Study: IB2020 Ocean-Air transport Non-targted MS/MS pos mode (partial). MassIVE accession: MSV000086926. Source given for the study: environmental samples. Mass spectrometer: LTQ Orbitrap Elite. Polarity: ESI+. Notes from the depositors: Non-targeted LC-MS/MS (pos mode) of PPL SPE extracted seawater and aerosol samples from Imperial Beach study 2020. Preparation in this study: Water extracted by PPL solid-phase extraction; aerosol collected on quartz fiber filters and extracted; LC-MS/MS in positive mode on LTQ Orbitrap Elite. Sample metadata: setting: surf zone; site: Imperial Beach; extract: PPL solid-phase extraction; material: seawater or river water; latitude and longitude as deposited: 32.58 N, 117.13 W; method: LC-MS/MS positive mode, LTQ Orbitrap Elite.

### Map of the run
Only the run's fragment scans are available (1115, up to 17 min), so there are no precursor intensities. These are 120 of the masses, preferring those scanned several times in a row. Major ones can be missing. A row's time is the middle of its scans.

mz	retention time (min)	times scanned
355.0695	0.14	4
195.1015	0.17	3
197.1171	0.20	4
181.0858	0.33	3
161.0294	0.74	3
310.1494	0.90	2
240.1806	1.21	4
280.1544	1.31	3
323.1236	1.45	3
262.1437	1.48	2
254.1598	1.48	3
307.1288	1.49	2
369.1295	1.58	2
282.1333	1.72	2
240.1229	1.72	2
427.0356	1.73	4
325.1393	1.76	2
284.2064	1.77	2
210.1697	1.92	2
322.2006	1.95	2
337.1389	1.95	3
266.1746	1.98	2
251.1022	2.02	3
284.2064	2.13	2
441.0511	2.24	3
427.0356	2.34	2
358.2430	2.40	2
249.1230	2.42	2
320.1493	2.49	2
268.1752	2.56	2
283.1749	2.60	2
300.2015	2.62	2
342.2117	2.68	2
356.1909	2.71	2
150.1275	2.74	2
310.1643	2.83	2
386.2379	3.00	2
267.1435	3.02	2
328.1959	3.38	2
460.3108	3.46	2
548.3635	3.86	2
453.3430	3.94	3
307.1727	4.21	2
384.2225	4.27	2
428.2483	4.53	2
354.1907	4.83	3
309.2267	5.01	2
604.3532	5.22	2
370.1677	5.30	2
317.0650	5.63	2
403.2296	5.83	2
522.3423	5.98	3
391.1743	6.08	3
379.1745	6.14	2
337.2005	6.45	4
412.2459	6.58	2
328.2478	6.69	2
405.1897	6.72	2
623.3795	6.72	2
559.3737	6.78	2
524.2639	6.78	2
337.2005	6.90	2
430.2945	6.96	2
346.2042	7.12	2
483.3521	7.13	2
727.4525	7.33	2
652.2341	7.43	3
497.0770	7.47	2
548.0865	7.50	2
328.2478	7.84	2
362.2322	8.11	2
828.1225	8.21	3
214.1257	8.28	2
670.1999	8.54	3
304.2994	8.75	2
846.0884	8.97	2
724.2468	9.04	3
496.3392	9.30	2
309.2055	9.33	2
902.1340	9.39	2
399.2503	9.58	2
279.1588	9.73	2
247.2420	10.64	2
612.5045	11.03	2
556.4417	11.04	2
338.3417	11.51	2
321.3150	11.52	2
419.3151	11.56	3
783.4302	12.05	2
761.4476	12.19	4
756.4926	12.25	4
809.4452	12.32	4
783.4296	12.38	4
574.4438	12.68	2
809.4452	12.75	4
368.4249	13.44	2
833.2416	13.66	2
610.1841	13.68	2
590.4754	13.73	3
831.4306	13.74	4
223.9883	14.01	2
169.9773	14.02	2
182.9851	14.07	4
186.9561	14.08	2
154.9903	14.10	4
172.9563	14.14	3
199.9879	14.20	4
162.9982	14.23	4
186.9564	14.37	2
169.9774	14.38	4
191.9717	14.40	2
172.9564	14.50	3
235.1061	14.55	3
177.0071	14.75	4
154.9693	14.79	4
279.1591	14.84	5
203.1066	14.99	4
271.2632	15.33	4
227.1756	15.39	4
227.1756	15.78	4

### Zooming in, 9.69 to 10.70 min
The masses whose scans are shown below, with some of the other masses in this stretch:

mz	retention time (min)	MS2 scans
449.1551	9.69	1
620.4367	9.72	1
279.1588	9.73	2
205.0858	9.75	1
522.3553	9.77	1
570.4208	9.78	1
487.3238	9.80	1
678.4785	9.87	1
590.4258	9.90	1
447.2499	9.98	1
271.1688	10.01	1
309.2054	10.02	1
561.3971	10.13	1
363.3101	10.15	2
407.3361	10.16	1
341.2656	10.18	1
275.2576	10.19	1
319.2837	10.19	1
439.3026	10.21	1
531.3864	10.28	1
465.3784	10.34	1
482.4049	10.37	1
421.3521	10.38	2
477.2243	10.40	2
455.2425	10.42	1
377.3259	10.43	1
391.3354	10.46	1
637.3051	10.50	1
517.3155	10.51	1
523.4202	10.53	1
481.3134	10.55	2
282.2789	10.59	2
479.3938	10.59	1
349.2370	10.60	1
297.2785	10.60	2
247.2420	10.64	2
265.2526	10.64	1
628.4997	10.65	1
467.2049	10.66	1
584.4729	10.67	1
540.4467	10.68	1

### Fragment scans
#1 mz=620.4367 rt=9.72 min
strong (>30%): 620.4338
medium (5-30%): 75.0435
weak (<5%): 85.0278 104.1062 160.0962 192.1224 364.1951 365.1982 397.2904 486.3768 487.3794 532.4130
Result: Tentative composition C32H62NO10+. A better scan would help confirm this.
Peak formulas, by exact mass:
- m/z 75.0435 C3H7O2+
- m/z 85.0278 C4H5O2+
- m/z 160.0962 C7H14NO3+
- m/z 192.1224 C8H18NO4+
- m/z 364.1951 C16H30NO8+
- m/z 486.3768 C27H52NO6+
- m/z 620.4338 C32H62NO10+ precursor

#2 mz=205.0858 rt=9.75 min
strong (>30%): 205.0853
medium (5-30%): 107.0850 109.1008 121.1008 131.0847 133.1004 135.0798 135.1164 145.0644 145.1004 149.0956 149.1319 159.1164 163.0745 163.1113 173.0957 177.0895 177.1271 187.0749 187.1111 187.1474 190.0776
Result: Ion formula C12H13O3+; adduct and structure open. May be an in-source fragment.
Peak formulas, by exact mass:
- m/z 107.0850 C8H11+ (C4H2O3 lost)
- m/z 121.1008 C9H13+ (C3O3 lost)
- m/z 131.0847 C10H11+ (C2H2O3 lost)
- m/z 133.1004 C10H13+ (C2O3 lost)
- m/z 135.0798 C9H11O+ (C3H2O2 lost)
- m/z 145.0644 C10H9O+ (C2H4O2 lost)
- m/z 149.0956 C10H13O+ (C2O2 lost)
- m/z 163.0745 C10H11O2+ (C2H2O lost)
- m/z 177.0895 C11H13O2+ (CO lost)
- m/z 187.0749 C12H11O2+ (H2O lost)
- m/z 205.0853 C12H13O3+ precursor

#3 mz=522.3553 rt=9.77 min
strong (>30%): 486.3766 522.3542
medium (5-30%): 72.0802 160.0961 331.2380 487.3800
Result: Precursor loses HCl to 486.3766. Low-mass fragments fit 160.0961 C7H14NO3+, 72.0802 C4H10N+. No formula scored well. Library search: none.

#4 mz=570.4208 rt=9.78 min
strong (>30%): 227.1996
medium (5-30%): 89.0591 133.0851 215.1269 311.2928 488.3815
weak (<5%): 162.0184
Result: Ion C28H60NO10+, likely [M+NH4]+ of C28H56O10; structure open. Likely class: Fatty Acyls.
Peak formulas, by exact mass:
- m/z 89.0591 C4H9O2+
- m/z 133.0851 C6H13O3+
- m/z 215.1269 C11H19O4+
- m/z 227.1996 C14H27O2+
- m/z 311.2928 C20H39O2+
Possible structures for C28H56O10 [M+NH4]+ (probability):
- CCCCCCCCCCCC(=O)OCCOCCOCCOCCOCCOCCOCCOCCO, p=46%
- other, p=54%

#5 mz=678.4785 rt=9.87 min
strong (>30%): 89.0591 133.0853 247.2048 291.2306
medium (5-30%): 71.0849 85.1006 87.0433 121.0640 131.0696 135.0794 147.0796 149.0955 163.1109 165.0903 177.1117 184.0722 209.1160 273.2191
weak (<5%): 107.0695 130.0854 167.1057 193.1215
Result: Tentatively CCCCCCCCCc1ccc(OCCOCCOCCOCCOCCOCCOCCOCCOCCOCCO)cc1 or a related isomer (C35H64O11, [M+NH4]+).
Peak formulas, by exact mass:
- m/z 71.0849 C5H11+
- m/z 85.1006 C6H13+
- m/z 87.0433 C4H7O2+
- m/z 89.0591 C4H9O2+
- m/z 107.0695 C4H11O3+
- m/z 121.0640 C8H9O+
- m/z 131.0696 C6H11O3+
- m/z 133.0853 C6H13O3+
- m/z 135.0794 C9H11O+
- m/z 147.0796 C10H11O+
- m/z 149.0955 C10H13O+
- m/z 163.1109 C11H15O+
- m/z 165.0903 C10H13O2+
- m/z 167.1057 C10H15O2+
- m/z 177.1117 C8H17O4+
- m/z 193.1215 C12H17O2+
- m/z 209.1160 C12H17O3+
- m/z 247.2048 C17H27O+
- m/z 273.2191 C19H29O+
- m/z 291.2306 C19H31O2+
Possible structures for C35H64O11 [M+NH4]+ (probability):
- CCCCCCCCCc1ccc(OCCOCCOCCOCCOCCOCCOCCOCCOCCOCCO)cc1, p=17%
- CCCCCCC(C)(C)c1ccc(OCCOCCOCCOCCOCCOCCOCCOCCOCCOCCO)cc1, p=14%
- CC(C)CC(C)CC(C)c1ccc(OCCOCCOCCOCCOCCOCCOCCOCCOCCOCCO)cc1, p=6%
- other, p=63%

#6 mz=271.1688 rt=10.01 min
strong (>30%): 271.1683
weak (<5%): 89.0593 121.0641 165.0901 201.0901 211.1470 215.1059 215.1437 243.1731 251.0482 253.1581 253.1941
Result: Ion formula C18H23O2+; adduct and structure open.
Peak formulas, by exact mass:
- m/z 121.0641 C8H9O+
- m/z 165.0901 C10H13O2+
- m/z 201.0901 C13H13O2+ (C5H10 lost)
- m/z 211.1470 C16H19+ (C2H4O2 lost)
- m/z 215.1059 C14H15O2+ (C4H8 lost)
- m/z 243.1731 C17H23O+ (CO lost)
- m/z 253.1581 C18H21O+ (H2O lost)
- m/z 271.1683 C18H23O2+ precursor

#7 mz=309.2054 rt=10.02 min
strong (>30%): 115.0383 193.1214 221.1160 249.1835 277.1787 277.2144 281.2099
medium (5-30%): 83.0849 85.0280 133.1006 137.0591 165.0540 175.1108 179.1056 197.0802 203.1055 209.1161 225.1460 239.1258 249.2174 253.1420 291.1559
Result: Ion C18H29O4+, likely [M+H]+ of C18H28O4; structure open.
Peak formulas, by exact mass:
- m/z 83.0849 C6H11+
- m/z 85.0280 C4H5O2+
- m/z 115.0383 C5H7O3+
- m/z 133.1006 C10H13+
- m/z 137.0591 C8H9O2+
- m/z 165.0540 C9H9O3+
- m/z 175.1108 C12H15O+
- m/z 179.1056 C11H15O2+
- m/z 193.1214 C12H17O2+
- m/z 197.0802 C10H13O4+
- m/z 209.1161 C12H17O3+
- m/z 221.1160 C13H17O3+ (C5H12O lost)
- m/z 239.1258 C13H19O4+ (C5H10 lost)
- m/z 249.1835 C16H25O2+ (C2H4O2 lost)
- m/z 253.1420 C14H21O4+ (C4H8 lost)
- m/z 277.1787 C17H25O3+ (CH4O lost)
- m/z 281.2099 C17H29O3+ (CO lost)

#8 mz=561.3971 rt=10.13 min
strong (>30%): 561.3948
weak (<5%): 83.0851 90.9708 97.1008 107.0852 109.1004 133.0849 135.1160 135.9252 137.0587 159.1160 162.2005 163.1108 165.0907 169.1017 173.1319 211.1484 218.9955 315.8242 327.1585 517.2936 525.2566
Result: Ion C28H58NaO9+, likely [M+Na]+ of C28H58O9; structure open. This ion alone may not settle the call.
Peak formulas, by exact mass:
- m/z 83.0851 C6H11+
- m/z 97.1008 C7H13+
- m/z 107.0852 C8H11+
- m/z 109.1004 C8H13+
- m/z 133.0849 C6H13O3+
- m/z 135.1160 C10H15+
- m/z 137.0587 C8H9O2+
- m/z 159.1160 C12H15+
- m/z 163.1108 C11H15O+
- m/z 165.0907 C10H13O2+
- m/z 173.1319 C13H17+
- m/z 561.3948 C28H58NaO9+ precursor

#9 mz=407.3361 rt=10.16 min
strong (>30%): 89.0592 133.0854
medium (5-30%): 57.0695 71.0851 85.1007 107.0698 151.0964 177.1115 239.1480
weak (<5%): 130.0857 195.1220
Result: Level 2: Laureth-5 | C22H46O6 | [M+H]+ | CCCCCCCCCCCCOCCOCCOCCOCCOCCO Branching and double-bond position are not determined by this spectrum. (Organic oxygen compounds / Organooxygen compounds).
Peak formulas, by exact mass:
- m/z 57.0695 C4H9+
- m/z 71.0851 C5H11+
- m/z 85.1007 C6H13+
- m/z 151.0964 C6H15O4+
- m/z 195.1220 C8H19O5+
- m/z 239.1480 C10H23O6+

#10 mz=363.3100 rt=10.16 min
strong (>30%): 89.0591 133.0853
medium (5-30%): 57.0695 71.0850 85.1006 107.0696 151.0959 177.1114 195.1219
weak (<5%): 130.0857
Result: Tentatively 3,6,9,12-Tetraoxatetracosan-1-ol, CCCCCCCCCCCCOCCOCCOCCOCCO or a related isomer (C20H42O5, [M+H]+). Likely class: Organooxygen compounds.
Peak formulas, by exact mass:
- m/z 57.0695 C4H9+
- m/z 71.0850 C5H11+
- m/z 85.1006 C6H13+
- m/z 107.0696 C4H11O3+
- m/z 151.0959 C6H15O4+
- m/z 195.1219 C8H19O5+

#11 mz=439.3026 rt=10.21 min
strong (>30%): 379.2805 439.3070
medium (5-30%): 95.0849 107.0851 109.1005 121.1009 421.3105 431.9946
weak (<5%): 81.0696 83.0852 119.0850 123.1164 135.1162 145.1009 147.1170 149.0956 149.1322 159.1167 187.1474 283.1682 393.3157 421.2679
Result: Precursor loses C2H4O2 to 379.2805. Low-mass fragments fit 149.1322 C11H17+, 149.0956 C10H13O+, 145.1009 C11H13+, 135.1162 C10H15+, 123.1164 C9H15+, 121.1009 C9H13+, 119.0850 C9H11+, 109.1005 C8H13+, 107.0851 C8H11+, 95.0849 C7H11+, 83.0852 C6H11+, 81.0696 C6H9+. Ranked ion formulas (unconfirmed): C23H44NaO6+, score 0.08. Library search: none.

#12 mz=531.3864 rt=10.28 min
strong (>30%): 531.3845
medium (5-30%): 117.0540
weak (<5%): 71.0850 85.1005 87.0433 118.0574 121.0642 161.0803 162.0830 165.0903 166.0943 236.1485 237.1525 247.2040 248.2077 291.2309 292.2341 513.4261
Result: Ion C27H56NaO8+, likely [M+Na]+ of C27H56O8; structure open. Likely class: Organooxygen compounds. This ion alone may not settle the call.
Peak formulas, by exact mass:
- m/z 71.0850 C5H11+
- m/z 85.1005 C6H13+
- m/z 87.0433 C4H7O2+
- m/z 117.0540 C5H9O3+
- m/z 121.0642 C8H9O+
- m/z 161.0803 C7H13O4+
- m/z 165.0903 C10H13O2+
- m/z 247.2040 C17H27O+
- m/z 291.2309 C19H31O2+
- m/z 531.3845 C27H56NaO8+ precursor

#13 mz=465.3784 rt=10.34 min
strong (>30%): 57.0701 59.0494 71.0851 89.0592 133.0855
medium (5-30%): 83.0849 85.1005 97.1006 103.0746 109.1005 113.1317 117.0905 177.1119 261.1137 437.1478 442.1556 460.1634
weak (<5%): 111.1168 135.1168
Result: Tentatively CCCCCCCCCCCCCOCCOCCOCCOCCOCCOCCO or a related isomer (C25H52O7, [M+H]+). Likely class: Organooxygen compounds.
Peak formulas, by exact mass:
- m/z 57.0701 C4H9+
- m/z 59.0494 C3H7O+
- m/z 71.0851 C5H11+
- m/z 83.0849 C6H11+
- m/z 85.1005 C6H13+
- m/z 97.1006 C7H13+
- m/z 103.0746 C5H11O2+
- m/z 109.1005 C8H13+
- m/z 111.1168 C8H15+
- m/z 113.1317 C8H17+
- m/z 117.0905 C6H13O2+
- m/z 135.1168 C10H15+
Possible structures for C25H52O7 [M+H]+ (probability):
- CCCCCCCCCCCCCOCCOCCOCCOCCOCCOCCO, p=20%
- CCCCCCCCCCCCOCC(C)OCCOCCOCCOCCOCCO (in silico), p=4%
- other, p=76%

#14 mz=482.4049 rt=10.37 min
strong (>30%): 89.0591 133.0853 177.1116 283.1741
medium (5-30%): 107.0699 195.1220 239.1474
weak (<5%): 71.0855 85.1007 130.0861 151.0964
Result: Ion C25H56NO7+, likely [M+NH4]+ of C25H52O7; structure open. Likely class: Organooxygen compounds.
Peak formulas, by exact mass:
- m/z 71.0855 C5H11+
- m/z 85.1007 C6H13+
- m/z 107.0699 C4H11O3+
- m/z 151.0964 C6H15O4+
- m/z 195.1220 C8H19O5+
- m/z 239.1474 C10H23O6+
- m/z 283.1741 C12H27O7+
Possible structures for C25H52O7 [M+NH4]+ (probability):
- CCCCCCCCCCCCCOCCOCCOCCOCCOCCOCCO, p=27%
- CCCCCCCCCCCC(C)OCCOCCOCCOCCOCCOCCO (in silico), p=8%
- other, p=65%

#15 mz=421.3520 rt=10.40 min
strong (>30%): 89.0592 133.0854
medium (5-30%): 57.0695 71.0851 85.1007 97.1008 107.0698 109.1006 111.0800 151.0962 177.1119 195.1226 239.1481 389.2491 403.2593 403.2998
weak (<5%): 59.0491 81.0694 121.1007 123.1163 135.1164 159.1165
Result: Ion C23H49O6+, likely [M+H]+ of C23H48O6; structure open. Likely class: Organooxygen compounds.
Peak formulas, by exact mass:
- m/z 57.0695 C4H9+
- m/z 59.0491 C3H7O+
- m/z 71.0851 C5H11+
- m/z 81.0694 C6H9+
- m/z 85.1007 C6H13+
- m/z 97.1008 C7H13+
- m/z 107.0698 C4H11O3+
- m/z 109.1006 C8H13+
- m/z 111.0800 C7H11O+
- m/z 121.1007 C9H13+
- m/z 123.1163 C9H15+
- m/z 135.1164 C10H15+
- m/z 151.0962 C6H15O4+
- m/z 159.1165 C12H15+
- m/z 195.1226 C8H19O5+
- m/z 239.1481 C10H23O6+

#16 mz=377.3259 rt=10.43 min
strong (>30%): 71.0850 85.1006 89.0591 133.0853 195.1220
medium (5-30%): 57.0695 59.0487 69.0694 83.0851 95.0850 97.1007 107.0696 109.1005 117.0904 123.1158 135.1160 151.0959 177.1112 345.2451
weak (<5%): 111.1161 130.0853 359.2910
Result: Tentatively 2-[2-[2-(2-tridecoxyethoxy)ethoxy]ethoxy]ethanol, CCCCCCCCCCCCCOCCOCCOCCOCCO or a related isomer (C21H44O5, [M+H]+). Likely class: Organooxygen compounds.
Peak formulas, by exact mass:
- m/z 57.0695 C4H9+
- m/z 59.0487 C3H7O+
- m/z 69.0694 C5H9+
- m/z 71.0850 C5H11+
- m/z 83.0851 C6H11+
- m/z 85.1006 C6H13+
- m/z 95.0850 C7H11+
- m/z 97.1007 C7H13+
- m/z 107.0696 C4H11O3+
- m/z 109.1005 C8H13+
- m/z 111.1161 C8H15+
- m/z 117.0904 C6H13O2+
- m/z 123.1158 C9H15+
- m/z 135.1160 C10H15+
- m/z 151.0959 C6H15O4+
- m/z 195.1220 C8H19O5+

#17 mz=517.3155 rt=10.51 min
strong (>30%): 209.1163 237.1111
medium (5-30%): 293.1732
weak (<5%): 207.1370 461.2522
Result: Ion C30H45O7+, likely [M+H]+ of C30H44O7; structure open.
Peak formulas, by exact mass:
- m/z 207.1370 C13H19O2+
- m/z 209.1163 C12H17O3+
- m/z 237.1111 C13H17O4+
- m/z 293.1732 C17H25O4+
- m/z 461.2522 C26H37O7+ (C4H8 lost)

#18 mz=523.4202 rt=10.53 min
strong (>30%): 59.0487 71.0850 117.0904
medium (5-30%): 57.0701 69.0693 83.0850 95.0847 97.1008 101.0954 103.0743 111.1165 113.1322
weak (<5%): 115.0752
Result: Tentative composition C28H59O8+. Likely class: Organooxygen compounds.
Peak formulas, by exact mass:
- m/z 57.0701 C4H9+
- m/z 59.0487 C3H7O+
- m/z 69.0693 C5H9+
- m/z 71.0850 C5H11+
- m/z 83.0850 C6H11+
- m/z 95.0847 C7H11+
- m/z 97.1008 C7H13+
- m/z 101.0954 C6H13O+
- m/z 103.0743 C5H11O2+
- m/z 111.1165 C8H15+
- m/z 113.1322 C8H17+
- m/z 115.0752 C6H11O2+
- m/z 117.0904 C6H13O2+

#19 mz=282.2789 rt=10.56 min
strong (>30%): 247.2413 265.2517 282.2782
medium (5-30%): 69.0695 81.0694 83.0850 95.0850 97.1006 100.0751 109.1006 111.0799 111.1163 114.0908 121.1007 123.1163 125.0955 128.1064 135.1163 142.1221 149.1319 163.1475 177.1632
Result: Tentatively the lipid FA 18:1 amide (C18H35NO, [M+H]+).
Peak formulas, by exact mass:
- m/z 69.0695 C5H9+
- m/z 81.0694 C6H9+
- m/z 83.0850 C6H11+
- m/z 95.0850 C7H11+
- m/z 97.1006 C7H13+
- m/z 100.0751 C5H10NO+
- m/z 109.1006 C8H13+
- m/z 111.0799 C7H11O+
- m/z 111.1163 C8H15+
- m/z 114.0908 C6H12NO+
- m/z 121.1007 C9H13+
- m/z 123.1163 C9H15+
- m/z 125.0955 C8H13O+
- m/z 128.1064 C7H14NO+
- m/z 135.1163 C10H15+
- m/z 142.1221 C8H16NO+
- m/z 149.1319 C11H17+
- m/z 247.2413 C18H31+ (H2O + NH3 lost)
- m/z 265.2517 C18H33O+ (NH3 lost)
- m/z 282.2782 C18H36NO+ precursor

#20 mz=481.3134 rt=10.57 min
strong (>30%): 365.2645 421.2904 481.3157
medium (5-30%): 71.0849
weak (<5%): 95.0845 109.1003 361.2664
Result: Precursor loses C2H4O2 to 421.2904. Low-mass fragments fit 71.0849 C5H11+. Ranked ion formulas (unconfirmed): C25H46NaO7+, score 0.26. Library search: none.

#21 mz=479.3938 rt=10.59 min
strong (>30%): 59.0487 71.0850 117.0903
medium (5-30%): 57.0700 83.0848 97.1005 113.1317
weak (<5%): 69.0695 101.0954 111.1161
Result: Ion formula C26H55O7+; adduct and structure open. Likely class: Organooxygen compounds.
Peak formulas, by exact mass:
- m/z 57.0700 C4H9+
- m/z 59.0487 C3H7O+
- m/z 69.0695 C5H9+
- m/z 71.0850 C5H11+
- m/z 83.0848 C6H11+
- m/z 97.1005 C7H13+
- m/z 101.0954 C6H13O+
- m/z 111.1161 C8H15+
- m/z 113.1317 C8H17+
- m/z 117.0903 C6H13O2+

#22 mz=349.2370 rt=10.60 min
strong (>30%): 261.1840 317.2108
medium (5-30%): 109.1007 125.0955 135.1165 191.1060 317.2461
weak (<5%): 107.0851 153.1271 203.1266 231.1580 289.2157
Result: Ion C21H33O4+, likely [M+H]+ of C21H32O4; structure open.
Peak formulas, by exact mass:
- m/z 107.0851 C8H11+
- m/z 109.1007 C8H13+
- m/z 125.0955 C8H13O+
- m/z 135.1165 C10H15+
- m/z 153.1271 C10H17O+
- m/z 191.1060 C12H15O2+
- m/z 203.1266 C10H19O4+
- m/z 231.1580 C12H23O4+
- m/z 261.1840 C17H25O2+ (C4H8O2 lost)
- m/z 289.2157 C19H29O2+ (C2H4O2 lost)

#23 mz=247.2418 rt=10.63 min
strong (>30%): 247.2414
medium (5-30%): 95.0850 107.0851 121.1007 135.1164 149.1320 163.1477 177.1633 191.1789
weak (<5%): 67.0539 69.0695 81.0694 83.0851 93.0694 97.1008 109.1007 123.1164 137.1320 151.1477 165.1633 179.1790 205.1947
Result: Ion formula C18H31+; adduct and structure open. May be an in-source fragment.
Peak formulas, by exact mass:
- m/z 67.0539 C5H7+
- m/z 69.0695 C5H9+
- m/z 81.0694 C6H9+
- m/z 83.0851 C6H11+
- m/z 93.0694 C7H9+
- m/z 95.0850 C7H11+
- m/z 97.1008 C7H13+
- m/z 107.0851 C8H11+
- m/z 109.1007 C8H13+
- m/z 121.1007 C9H13+
- m/z 123.1164 C9H15+
- m/z 135.1164 C10H15+
- m/z 137.1320 C10H17+
- m/z 149.1320 C11H17+ (C7H14 lost)
- m/z 151.1477 C11H19+ (C7H12 lost)
- m/z 163.1477 C12H19+ (C6H12 lost)
- m/z 165.1633 C12H21+ (C6H10 lost)
- m/z 177.1633 C13H21+ (C5H10 lost)
- m/z 179.1790 C13H23+ (C5H8 lost)
- m/z 191.1789 C14H23+ (C4H8 lost)
- m/z 205.1947 C15H25+ (C3H6 lost)
- m/z 247.2414 C18H31+ precursor

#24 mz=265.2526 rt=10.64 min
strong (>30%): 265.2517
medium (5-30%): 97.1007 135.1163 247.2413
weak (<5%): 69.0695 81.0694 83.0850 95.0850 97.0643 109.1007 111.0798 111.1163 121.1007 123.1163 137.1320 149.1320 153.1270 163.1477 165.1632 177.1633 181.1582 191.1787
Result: Elutes with scan 19, and together they fit one molecule, C18H35NO, as [M+H]+ there and [M+H-NH3]+ here. So this ion is probably C18H33O+.
Peak formulas, by exact mass:
- m/z 69.0695 C5H9+
- m/z 81.0694 C6H9+
- m/z 83.0850 C6H11+
- m/z 95.0850 C7H11+
- m/z 97.0643 C6H9O+
- m/z 97.1007 C7H13+
- m/z 109.1007 C8H13+
- m/z 111.0798 C7H11O+
- m/z 111.1163 C8H15+
- m/z 121.1007 C9H13+
- m/z 123.1163 C9H15+
- m/z 135.1163 C10H15+
- m/z 137.1320 C10H17+
- m/z 149.1320 C11H17+
- m/z 153.1270 C10H17O+
- m/z 163.1477 C12H19+
- m/z 165.1632 C12H21+
- m/z 177.1633 C13H21+ (C5H12O lost)
- m/z 181.1582 C12H21O+ (C6H12 lost)
- m/z 191.1787 C14H23+ (C4H10O lost)
- m/z 247.2413 C18H31+ (H2O lost)
- m/z 265.2517 C18H33O+ precursor

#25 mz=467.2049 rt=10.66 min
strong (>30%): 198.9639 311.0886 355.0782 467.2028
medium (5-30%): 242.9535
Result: Ranked ion formulas (unconfirmed): C21H32N4O6P+, score 0.10. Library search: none.

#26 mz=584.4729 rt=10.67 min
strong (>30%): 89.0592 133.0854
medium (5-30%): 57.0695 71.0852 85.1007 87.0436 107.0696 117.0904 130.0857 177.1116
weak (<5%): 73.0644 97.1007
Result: Ion formula C30H66NO9+; adduct and structure open. Likely class: Organooxygen compounds.
Peak formulas, by exact mass:
- m/z 57.0695 C4H9+
- m/z 71.0852 C5H11+
- m/z 73.0644 C4H9O+
- m/z 85.1007 C6H13+
- m/z 87.0436 C4H7O2+
- m/z 89.0592 C4H9O2+
- m/z 97.1007 C7H13+
- m/z 107.0696 C4H11O3+
- m/z 117.0904 C6H13O2+
- m/z 133.0854 C6H13O3+
- m/z 177.1116 C8H17O4+

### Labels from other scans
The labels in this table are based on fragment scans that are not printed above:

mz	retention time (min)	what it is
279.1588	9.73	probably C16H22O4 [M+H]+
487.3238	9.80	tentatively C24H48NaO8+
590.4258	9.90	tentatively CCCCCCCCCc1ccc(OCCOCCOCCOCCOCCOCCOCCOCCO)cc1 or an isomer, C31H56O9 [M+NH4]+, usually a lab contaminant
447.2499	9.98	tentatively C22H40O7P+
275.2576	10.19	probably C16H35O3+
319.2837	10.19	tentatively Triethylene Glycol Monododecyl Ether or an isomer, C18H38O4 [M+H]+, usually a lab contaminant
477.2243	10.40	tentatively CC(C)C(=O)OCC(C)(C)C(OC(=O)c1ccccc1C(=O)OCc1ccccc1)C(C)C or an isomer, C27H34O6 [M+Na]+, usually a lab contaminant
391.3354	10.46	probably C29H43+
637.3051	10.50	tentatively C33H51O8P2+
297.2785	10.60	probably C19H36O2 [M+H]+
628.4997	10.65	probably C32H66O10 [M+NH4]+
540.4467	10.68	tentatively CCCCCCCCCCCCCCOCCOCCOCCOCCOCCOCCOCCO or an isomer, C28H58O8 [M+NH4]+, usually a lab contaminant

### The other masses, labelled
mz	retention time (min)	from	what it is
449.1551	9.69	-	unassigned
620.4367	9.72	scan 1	tentatively C32H62NO10+
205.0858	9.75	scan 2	C12H13O3+
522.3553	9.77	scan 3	unassigned
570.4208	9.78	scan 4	probably C28H56O10 [M+NH4]+
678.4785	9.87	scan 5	tentatively CCCCCCCCCc1ccc(OCCOCCOCCOCCOCCOCCOCCOCCOCCOCCO)cc1 or an isomer, C35H64O11 [M+NH4]+, usually a lab contaminant
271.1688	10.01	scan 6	C18H23O2+
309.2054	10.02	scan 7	probably C18H28O4 [M+H]+
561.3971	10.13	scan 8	probably C28H58O9 [M+Na]+
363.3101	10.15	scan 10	tentatively 3,6,9,12-Tetraoxatetracosan-1-ol or an isomer, C20H42O5 [M+H]+, usually a lab contaminant
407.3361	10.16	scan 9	putatively Laureth-5 or an isomer, C22H46O6 [M+H]+, usually a lab contaminant
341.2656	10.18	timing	probably [M+Na]+ of the molecule that gives 319.2837 (tentatively Triethylene Glycol Monododecyl Ether or an isomer), usually a lab contaminant
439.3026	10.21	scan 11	unassigned
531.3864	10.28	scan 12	probably C27H56O8 [M+Na]+
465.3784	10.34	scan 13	tentatively CCCCCCCCCCCCCOCCOCCOCCOCCOCCOCCO or an isomer, C25H52O7 [M+H]+, usually a lab contaminant
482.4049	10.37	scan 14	probably C25H52O7 [M+NH4]+
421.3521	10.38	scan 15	probably C23H48O6 [M+H]+
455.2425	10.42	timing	probably [M+H]+ of the molecule that gives 477.2243 (C27H34O6), usually a lab contaminant
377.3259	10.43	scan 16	tentatively 2-[2-[2-(2-tridecoxyethoxy)ethoxy]ethoxy]ethanol or an isomer, C21H44O5 [M+H]+, usually a lab contaminant
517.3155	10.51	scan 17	probably C30H44O7 [M+H]+
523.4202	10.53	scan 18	tentatively C28H59O8+
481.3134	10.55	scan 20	unassigned
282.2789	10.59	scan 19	tentatively FA 18:1 amide, C18H35NO [M+H]+, usually a lab contaminant
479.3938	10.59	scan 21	C26H55O7+
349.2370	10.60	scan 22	probably C21H32O4 [M+H]+
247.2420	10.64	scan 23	C18H31+
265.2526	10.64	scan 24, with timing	probably [M+H-NH3]+ of the molecule that gives 282.2789 (tentatively FA 18:1 amide), usually a lab contaminant
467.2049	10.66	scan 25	unassigned
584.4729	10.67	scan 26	C30H66NO9+

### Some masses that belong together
- At 10.19 min, 2 masses probably come from one molecule, tentatively Triethylene Glycol Monododecyl Ether or an isomer (C18H38O4), usually a lab contaminant: 319.2837 [M+H]+ and 341.2656 [M+Na]+.
- At 10.40 min, 2 masses probably come from one molecule, tentatively CC(C)C(=O)OCC(C)(C)C(OC(=O)c1ccccc1C(=O)OCc1ccccc1)C(C)C or an isomer (C27H34O6), usually a lab contaminant: 477.2243 [M+Na]+ and 455.2425 [M+H]+.
- At 10.59 min, 2 masses probably come from one molecule, tentatively FA 18:1 amide (C18H35NO), usually a lab contaminant: 282.2789 [M+H]+ and 265.2526 [M+H-NH3]+.